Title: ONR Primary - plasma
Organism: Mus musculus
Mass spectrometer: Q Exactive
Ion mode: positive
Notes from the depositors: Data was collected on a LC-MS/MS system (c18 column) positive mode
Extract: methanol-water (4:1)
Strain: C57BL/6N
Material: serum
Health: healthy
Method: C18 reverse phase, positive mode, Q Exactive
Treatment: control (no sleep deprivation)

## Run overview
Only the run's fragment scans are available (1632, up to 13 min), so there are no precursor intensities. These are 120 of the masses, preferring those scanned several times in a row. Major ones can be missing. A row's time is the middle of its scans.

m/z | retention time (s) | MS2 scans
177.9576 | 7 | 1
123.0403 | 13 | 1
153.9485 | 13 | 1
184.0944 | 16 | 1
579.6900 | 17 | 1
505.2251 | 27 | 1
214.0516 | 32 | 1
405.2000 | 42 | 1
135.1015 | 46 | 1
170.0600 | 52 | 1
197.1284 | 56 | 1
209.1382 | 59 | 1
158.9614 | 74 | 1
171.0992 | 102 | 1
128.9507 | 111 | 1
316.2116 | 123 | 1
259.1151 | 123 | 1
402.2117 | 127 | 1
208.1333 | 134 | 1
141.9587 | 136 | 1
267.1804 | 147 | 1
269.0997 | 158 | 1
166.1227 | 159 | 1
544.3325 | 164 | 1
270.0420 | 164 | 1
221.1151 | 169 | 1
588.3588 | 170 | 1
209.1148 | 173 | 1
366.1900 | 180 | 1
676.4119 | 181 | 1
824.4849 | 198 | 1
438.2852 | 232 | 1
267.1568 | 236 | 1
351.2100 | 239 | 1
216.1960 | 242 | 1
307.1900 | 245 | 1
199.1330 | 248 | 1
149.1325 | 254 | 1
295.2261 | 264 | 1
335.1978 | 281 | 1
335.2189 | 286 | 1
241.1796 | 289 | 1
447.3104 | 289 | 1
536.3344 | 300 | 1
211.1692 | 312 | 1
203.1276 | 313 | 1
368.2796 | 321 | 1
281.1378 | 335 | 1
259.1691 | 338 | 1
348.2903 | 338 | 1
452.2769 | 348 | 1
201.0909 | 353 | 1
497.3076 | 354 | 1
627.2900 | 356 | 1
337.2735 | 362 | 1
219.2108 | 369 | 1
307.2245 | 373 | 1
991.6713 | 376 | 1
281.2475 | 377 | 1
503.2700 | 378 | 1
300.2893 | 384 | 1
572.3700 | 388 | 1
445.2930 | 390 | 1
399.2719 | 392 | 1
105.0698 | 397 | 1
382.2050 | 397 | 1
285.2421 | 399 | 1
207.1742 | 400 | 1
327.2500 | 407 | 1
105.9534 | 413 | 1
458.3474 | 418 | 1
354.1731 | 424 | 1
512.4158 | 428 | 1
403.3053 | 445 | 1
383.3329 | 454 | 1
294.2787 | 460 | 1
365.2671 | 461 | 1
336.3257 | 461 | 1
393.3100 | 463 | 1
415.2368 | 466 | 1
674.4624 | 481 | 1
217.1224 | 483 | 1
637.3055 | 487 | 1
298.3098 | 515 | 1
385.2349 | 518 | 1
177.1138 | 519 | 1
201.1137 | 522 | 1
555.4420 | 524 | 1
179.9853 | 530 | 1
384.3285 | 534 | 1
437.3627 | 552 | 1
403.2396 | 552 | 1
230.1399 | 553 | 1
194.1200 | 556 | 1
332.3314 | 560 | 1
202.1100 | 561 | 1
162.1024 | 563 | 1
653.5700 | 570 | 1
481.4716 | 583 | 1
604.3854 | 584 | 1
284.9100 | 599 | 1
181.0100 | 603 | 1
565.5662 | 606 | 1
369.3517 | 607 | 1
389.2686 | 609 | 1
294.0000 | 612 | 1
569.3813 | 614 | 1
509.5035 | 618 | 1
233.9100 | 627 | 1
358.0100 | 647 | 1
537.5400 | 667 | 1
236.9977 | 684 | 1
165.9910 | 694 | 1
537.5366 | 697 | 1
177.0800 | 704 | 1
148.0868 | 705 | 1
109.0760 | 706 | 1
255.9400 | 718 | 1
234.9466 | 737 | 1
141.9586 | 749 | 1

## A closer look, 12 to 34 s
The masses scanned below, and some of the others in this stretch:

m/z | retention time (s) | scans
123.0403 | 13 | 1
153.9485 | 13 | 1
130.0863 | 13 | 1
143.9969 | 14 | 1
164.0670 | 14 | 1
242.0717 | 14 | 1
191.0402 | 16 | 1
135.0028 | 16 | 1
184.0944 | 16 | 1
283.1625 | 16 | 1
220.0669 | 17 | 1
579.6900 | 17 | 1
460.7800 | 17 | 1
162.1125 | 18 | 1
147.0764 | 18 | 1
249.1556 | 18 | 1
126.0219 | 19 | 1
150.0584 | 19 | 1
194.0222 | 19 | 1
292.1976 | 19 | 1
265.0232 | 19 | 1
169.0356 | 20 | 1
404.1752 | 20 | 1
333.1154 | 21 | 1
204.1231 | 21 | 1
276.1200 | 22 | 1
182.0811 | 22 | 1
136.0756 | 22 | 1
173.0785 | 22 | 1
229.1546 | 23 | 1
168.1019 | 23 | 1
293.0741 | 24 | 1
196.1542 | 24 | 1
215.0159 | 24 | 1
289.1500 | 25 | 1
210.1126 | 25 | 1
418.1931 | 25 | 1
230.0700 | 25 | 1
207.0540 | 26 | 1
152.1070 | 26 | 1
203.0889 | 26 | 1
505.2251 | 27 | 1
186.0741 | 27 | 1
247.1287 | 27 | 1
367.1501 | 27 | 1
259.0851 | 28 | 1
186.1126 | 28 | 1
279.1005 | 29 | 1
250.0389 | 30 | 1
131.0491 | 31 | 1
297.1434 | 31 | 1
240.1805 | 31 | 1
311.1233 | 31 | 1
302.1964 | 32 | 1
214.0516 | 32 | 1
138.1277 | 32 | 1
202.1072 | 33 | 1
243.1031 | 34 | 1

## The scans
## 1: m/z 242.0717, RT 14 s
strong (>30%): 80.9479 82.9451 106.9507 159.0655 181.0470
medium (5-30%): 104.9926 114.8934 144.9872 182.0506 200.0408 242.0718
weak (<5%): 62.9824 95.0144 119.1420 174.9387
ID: Tentative composition C9H14NaO6+. What was isolated is the M+1 isotope of that ion.

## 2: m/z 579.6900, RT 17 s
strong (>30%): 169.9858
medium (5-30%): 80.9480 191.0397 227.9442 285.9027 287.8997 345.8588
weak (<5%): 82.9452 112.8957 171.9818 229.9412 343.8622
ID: Likely inorganic or metal-containing ion. Confidence 0.65.

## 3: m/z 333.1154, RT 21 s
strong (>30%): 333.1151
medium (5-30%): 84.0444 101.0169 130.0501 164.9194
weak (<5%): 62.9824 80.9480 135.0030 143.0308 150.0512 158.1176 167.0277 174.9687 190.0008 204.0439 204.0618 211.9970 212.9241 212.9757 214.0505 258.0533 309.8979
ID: Low-mass fragments fit 158.1176 C8H16NO2+, 130.0501 C5H8NO3+, 84.0444 C4H6NO+. Often a marker: 84.0444 (glutamate or glutamine fragment); isomers are possible. No formula scored well. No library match.

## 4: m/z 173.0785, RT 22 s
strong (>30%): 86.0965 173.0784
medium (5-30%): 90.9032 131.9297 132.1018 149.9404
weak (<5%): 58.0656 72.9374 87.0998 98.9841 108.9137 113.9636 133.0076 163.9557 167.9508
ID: No formula scored well. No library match.

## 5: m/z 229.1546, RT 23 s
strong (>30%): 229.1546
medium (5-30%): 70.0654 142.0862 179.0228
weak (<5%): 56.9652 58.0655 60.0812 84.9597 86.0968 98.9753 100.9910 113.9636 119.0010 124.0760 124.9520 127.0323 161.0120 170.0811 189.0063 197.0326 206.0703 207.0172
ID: Tentative composition C11H21N2O3+. Confidence 0.90. Likely class: Carboxylic acids and derivatives.
Peaks:
  229.1546: precursor
  170.0811: C8H12NO3+
  142.0862: C7H12NO2+
  124.0760: C7H10NO+
  86.0968: C5H12N+
  70.0654: C4H8N+
  60.0812: C3H10N+
  58.0655: C3H8N+

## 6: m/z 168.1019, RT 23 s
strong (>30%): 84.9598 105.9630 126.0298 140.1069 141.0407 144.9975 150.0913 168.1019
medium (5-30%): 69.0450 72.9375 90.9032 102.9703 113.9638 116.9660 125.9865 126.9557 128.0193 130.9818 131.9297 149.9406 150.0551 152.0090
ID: Composition C9H14NO2+; not identified further. A better scan would help confirm this. Some main peaks are unassigned, so the spectrum may be mixed.

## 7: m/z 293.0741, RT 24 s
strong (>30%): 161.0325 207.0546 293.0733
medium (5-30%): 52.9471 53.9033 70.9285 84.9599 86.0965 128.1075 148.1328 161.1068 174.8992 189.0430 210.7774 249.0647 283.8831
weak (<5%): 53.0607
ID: Tentative composition C11H14N2NaO6+. This ion alone may not settle the call. Confidence 0.51.
Peaks:
  293.0733: precursor
  189.0430: C10H7NO3+•
  161.0325: C6H6N2NaO2+
  86.0965: C5H12N+

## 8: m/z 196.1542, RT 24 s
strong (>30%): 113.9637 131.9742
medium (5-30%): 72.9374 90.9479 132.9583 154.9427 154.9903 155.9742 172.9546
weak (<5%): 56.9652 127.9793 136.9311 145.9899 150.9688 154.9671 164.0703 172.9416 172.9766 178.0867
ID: Likely inorganic or metal-containing ion. Confidence 0.80.

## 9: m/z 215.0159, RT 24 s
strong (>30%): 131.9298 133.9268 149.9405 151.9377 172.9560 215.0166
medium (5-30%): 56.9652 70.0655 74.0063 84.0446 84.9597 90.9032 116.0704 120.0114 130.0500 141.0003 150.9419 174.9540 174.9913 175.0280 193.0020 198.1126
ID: Tentative composition C6H8NaO7+. This spectrum alone may not be enough to confirm it. Some main peaks are unassigned, so the spectrum may be mixed.

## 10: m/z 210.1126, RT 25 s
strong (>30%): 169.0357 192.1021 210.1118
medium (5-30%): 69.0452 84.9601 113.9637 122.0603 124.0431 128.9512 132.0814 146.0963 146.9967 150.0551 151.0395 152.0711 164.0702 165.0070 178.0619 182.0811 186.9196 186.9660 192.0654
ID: Composition C11H16NO3+; not identified further.

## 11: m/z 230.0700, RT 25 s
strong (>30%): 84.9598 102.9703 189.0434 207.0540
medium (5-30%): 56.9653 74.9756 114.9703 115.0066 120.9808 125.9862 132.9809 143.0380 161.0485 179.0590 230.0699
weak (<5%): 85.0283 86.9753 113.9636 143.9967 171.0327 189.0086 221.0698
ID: Reads as calcium adduct ion (CaC8H16NO4+). Confidence 0.73.

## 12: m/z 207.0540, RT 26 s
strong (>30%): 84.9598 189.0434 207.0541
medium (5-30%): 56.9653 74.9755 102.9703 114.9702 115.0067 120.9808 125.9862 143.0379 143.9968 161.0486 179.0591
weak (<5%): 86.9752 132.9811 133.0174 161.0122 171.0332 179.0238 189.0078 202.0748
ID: Reads as calcium adduct ion (CaC6H15O5+). Confidence 0.84.

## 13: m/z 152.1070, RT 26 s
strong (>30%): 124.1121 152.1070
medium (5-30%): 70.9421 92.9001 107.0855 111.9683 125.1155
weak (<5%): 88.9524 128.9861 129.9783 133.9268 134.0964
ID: Likely formula C9H13NO ([M+H]+, ion C9H14NO+). Confidence 0.82.
Peaks:
  152.1070: precursor
  124.1121: C8H14N+
  107.0855: C8H11+

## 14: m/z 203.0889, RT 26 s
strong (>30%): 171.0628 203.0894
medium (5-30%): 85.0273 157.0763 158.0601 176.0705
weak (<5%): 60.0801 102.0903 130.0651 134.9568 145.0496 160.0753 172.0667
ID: Tentative composition C7H16NaO5+. Confidence 0.69.
Peaks:
  203.0894: precursor
  171.0628: C6H12NaO4+

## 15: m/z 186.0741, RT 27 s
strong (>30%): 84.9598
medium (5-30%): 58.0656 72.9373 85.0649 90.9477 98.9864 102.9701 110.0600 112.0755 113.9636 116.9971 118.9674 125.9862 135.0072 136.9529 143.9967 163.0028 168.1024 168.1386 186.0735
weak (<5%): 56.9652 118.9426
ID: Low-mass fragments fit 112.0755 C6H10NO+, 85.0649 C5H9O+, 58.0656 C3H8N+. No formula scored well. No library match.

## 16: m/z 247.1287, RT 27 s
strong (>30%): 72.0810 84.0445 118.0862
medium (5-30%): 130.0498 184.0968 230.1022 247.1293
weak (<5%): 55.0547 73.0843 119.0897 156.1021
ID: [M+H]+ of C10H18N2O5, probably gamma-glutamylvaline, CC(C)C(NC(=O)CCC(N)C(=O)O)C(=O)O. Confidence 0.71. Likely class: Carboxylic acids and derivatives.
Peaks:
  247.1293: precursor
  230.1022: C10H16NO5+
  184.0968: C9H14NO3+
  156.1021: C8H14NO2+
  130.0498: C5H8NO3+ (*C(=O)CCC(N)C(=O)O)
  118.0862: C5H12NO2+ (*NC(C(=O)O)C(C)C)
  84.0445: C4H6NO+
  72.0810: C4H10N+ valine immonium
Possible structures for C10H18N2O5 [M+H]+ (probability):
  gamma-glutamylvaline, CC(C)C(NC(=O)CCC(N)C(=O)O)C(=O)O 71%
  2-amino-5-[[(1S)-1-carboxybutyl]amino]-5-oxopentanoic acid, CCCC(NC(=O)CCC(N)C(=O)O)C(=O)O 4%
  not listed 25%

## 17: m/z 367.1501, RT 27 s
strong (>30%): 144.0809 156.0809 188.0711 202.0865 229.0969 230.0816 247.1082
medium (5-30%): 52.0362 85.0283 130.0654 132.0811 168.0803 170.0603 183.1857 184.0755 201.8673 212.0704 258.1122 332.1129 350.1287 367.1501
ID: [M+H]+ of C17H22N2O7; probably 1-beta-D-Glucopyranosyl-L-tryptophan, NC(Cc1cn(C2OC(CO)C(O)C(O)C2O)c2ccccc12)C(=O)O or a near isomer. Confidence 0.73.
Peaks:
  367.1501: precursor
  332.1129: C17H18NO6+
  258.1122: C15H16NO3+
  247.1082: C13H15N2O3+
  230.0816: C13H12NO3+
  229.0969: C13H13N2O2+
  202.0865: C12H12NO2+
  188.0711: C11H10NO2+
  184.0755: C12H10NO+
  170.0603: C11H8NO+
  168.0803: C12H10N+
  156.0809: C11H10N+
  144.0809: C10H10N+
  132.0811: C9H10N+
  130.0654: C9H8N+
  85.0283: C4H5O2+

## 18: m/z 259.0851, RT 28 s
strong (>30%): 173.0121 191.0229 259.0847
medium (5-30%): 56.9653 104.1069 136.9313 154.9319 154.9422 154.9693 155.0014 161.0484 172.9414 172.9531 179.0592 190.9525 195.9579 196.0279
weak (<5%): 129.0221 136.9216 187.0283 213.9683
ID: Mass differences fit C5H8 to 191.0229. Low-mass fragments fit 104.1069 C5H14NO+. Often a marker: 104.1069 (choline); isomers are possible. No formula scored well. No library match.

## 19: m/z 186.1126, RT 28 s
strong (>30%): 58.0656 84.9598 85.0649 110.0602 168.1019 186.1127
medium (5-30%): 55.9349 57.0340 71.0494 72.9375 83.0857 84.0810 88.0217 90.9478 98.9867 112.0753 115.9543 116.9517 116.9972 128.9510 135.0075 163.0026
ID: Composition C9H16NO3+; not identified further. This ion alone may not settle the call.

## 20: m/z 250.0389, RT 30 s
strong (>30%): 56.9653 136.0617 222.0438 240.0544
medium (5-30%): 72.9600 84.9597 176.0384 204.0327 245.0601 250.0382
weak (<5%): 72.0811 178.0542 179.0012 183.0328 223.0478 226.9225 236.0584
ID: Mass differences fit CO to 222.0438, CH2O2 to 204.0327, C2H2O3 to 176.0384. Low-mass fragments fit 136.0617 C5H6N5+. Often a marker: 136.0617 (protonated adenine); isomers are possible. No formula scored well. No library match.

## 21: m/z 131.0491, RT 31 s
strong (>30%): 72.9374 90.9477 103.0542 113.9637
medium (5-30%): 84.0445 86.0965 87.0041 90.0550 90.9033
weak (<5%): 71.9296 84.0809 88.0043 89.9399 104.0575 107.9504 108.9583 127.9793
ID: Mass differences fit CO to 103.0542. Low-mass fragments fit 103.0542 C8H7+. No formula scored well. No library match.

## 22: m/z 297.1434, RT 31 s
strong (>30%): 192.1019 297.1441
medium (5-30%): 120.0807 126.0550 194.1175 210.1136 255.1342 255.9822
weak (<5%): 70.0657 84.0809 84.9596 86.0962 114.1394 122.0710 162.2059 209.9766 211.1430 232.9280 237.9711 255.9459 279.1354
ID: Likely formula C14H20N2O5 ([M+H]+, ion C14H21N2O5+). Confidence 0.83. Likely class: Carboxylic acids and derivatives.
Peaks:
  297.1441: precursor
  255.1342: C12H19N2O4+
  194.1175: C11H16NO2+
  192.1019: C11H14NO2+
  126.0550: C6H8NO2+
  120.0807: C8H10N+
  84.0809: C5H10N+
Possible structures for C14H20N2O5 [M+H]+ (probability):
  CC(=O)NC(CCCCn1cc(O)c(=O)cc1C)C(=O)O (in silico) 10%
  CC(=O)NC(CCCCn1ccc(=O)c(O)c1C)C(=O)O (in silico) 5%
  CC(=O)NC(CCCCNCC(=O)c1ccco1)C(=O)O (in silico) 3%
  not listed 82%

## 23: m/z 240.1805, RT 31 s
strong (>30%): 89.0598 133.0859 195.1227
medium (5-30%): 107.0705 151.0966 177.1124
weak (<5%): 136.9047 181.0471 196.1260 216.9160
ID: [M+NH4]+ of C10H22O5, probably 3,6,9,12-Tetraoxatetradecan-1-ol, CCOCCOCCOCCOCCO. Confidence 0.73.
Peaks:
  195.1227: C8H19O5+
  177.1124: C8H17O4+
  151.0966: C6H15O4+ (*OCCOCCOCCO)
  107.0705: C4H11O3+ (*OCCOCCO)
  89.0598: C4H9O2+
Possible structures for C10H22O5 [M+NH4]+ (probability):
  3,6,9,12-Tetraoxatetradecan-1-ol, CCOCCOCCOCCOCCO 73%
  not listed 27%

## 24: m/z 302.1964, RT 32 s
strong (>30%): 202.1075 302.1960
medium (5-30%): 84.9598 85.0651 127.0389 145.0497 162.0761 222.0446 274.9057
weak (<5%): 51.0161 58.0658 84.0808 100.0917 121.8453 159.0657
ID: [M+H]+ of C15H27NO5, probably CC1(C)CC(O)CC(C)(C)N1CCOC(=O)CCC(=O)O. Confidence 0.71.
Peaks:
  302.1960: precursor
  202.1075: C9H16NO4+
  162.0761: C6H12NO4+
  159.0657: C7H11O4+
  145.0497: C6H9O4+ (*CCOC(=O)CCC(=O)O)
  127.0389: C6H7O3+
  85.0651: C5H9O+
  84.0808: C5H10N+ tetrahydropyridinium (piperidine type)
Possible structures for C15H27NO5 [M+H]+ (probability):
  CC1(C)CC(O)CC(C)(C)N1CCOC(=O)CCC(=O)O 71%
  not listed 29%

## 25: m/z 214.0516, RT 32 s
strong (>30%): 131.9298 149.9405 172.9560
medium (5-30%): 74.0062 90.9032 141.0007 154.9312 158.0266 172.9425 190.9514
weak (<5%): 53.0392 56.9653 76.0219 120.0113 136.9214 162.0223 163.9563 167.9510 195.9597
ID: Likely metal adduct ion. Confidence 0.78.

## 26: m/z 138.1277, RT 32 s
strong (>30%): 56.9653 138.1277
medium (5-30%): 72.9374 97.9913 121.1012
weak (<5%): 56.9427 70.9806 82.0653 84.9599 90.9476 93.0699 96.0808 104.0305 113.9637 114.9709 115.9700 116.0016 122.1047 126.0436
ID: Composition C9H16N+; not identified further.

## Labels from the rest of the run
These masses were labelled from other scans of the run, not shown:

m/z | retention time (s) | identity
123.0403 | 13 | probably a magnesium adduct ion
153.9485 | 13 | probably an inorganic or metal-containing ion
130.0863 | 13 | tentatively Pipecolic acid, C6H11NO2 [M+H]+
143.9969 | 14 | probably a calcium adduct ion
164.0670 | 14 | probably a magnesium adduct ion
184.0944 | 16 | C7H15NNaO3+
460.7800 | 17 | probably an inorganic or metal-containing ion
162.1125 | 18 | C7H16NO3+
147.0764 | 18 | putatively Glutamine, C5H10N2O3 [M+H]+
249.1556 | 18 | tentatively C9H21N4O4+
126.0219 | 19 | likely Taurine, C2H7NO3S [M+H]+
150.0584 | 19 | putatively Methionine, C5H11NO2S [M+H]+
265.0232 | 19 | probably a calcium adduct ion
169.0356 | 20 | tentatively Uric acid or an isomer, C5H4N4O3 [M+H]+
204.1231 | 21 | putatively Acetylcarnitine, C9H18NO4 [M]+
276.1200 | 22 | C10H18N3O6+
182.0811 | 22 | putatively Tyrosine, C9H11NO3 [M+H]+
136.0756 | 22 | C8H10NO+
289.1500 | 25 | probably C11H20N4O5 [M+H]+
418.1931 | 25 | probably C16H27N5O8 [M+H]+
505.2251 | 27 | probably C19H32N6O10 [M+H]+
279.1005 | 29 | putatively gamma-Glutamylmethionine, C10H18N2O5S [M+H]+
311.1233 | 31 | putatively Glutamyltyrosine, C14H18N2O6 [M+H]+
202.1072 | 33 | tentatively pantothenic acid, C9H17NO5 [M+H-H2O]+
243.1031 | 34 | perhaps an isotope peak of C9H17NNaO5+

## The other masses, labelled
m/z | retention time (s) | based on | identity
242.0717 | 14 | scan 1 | perhaps an isotope peak of C9H14NaO6+
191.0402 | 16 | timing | probably [M+2Na-H]+ of the molecule that gives 147.0764 (putatively Glutamine)
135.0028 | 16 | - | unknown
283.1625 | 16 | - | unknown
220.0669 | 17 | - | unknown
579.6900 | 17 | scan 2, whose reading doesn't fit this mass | unknown
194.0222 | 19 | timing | probably [M+2Na-H]+ of the molecule that gives 150.0584 (putatively Methionine)
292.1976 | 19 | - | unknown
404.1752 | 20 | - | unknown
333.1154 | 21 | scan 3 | unknown
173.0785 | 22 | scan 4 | unknown
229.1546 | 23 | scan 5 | tentatively C11H21N2O3+
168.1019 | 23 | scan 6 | probably C9H14NO2+ (the spectrum may be mixed)
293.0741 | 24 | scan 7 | tentatively C11H14N2NaO6+
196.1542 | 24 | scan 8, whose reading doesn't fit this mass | unknown
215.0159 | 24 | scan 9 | tentatively C6H8NaO7+ (the spectrum may be mixed)
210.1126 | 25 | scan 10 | probably C11H16NO3+
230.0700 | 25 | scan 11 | probably a calcium adduct ion
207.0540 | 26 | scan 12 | probably a calcium adduct ion
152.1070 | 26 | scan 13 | probably C9H13NO [M+H]+
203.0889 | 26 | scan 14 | tentatively C7H16NaO5+
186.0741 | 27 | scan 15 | unknown
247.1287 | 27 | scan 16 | likely gamma-glutamylvaline, C10H18N2O5 [M+H]+
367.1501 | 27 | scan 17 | likely 1-beta-D-Glucopyranosyl-L-tryptophan or an isomer, C17H22N2O7 [M+H]+
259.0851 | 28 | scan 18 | unknown
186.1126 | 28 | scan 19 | probably C9H16NO3+
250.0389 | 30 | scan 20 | unknown
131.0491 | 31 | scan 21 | unknown
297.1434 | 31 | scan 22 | probably C14H20N2O5 [M+H]+
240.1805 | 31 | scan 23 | likely 3,6,9,12-Tetraoxatetradecan-1-ol, C10H22O5 [M+NH4]+, usually a lab contaminant
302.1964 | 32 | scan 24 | likely CC1(C)CC(O)CC(C)(C)N1CCOC(=O)CCC(=O)O, C15H27NO5 [M+H]+, usually a lab contaminant
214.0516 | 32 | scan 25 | probably a metal adduct ion
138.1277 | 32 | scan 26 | probably C9H16N+

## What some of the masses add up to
- At 18 s, 2 masses probably come from one molecule, putatively Glutamine (C5H10N2O3): 147.0764 [M+H]+ and 191.0402 [M+2Na-H]+.
- At 19 s, 2 masses probably come from one molecule, putatively Methionine (C5H11NO2S): 150.0584 [M+H]+ and 194.0222 [M+2Na-H]+.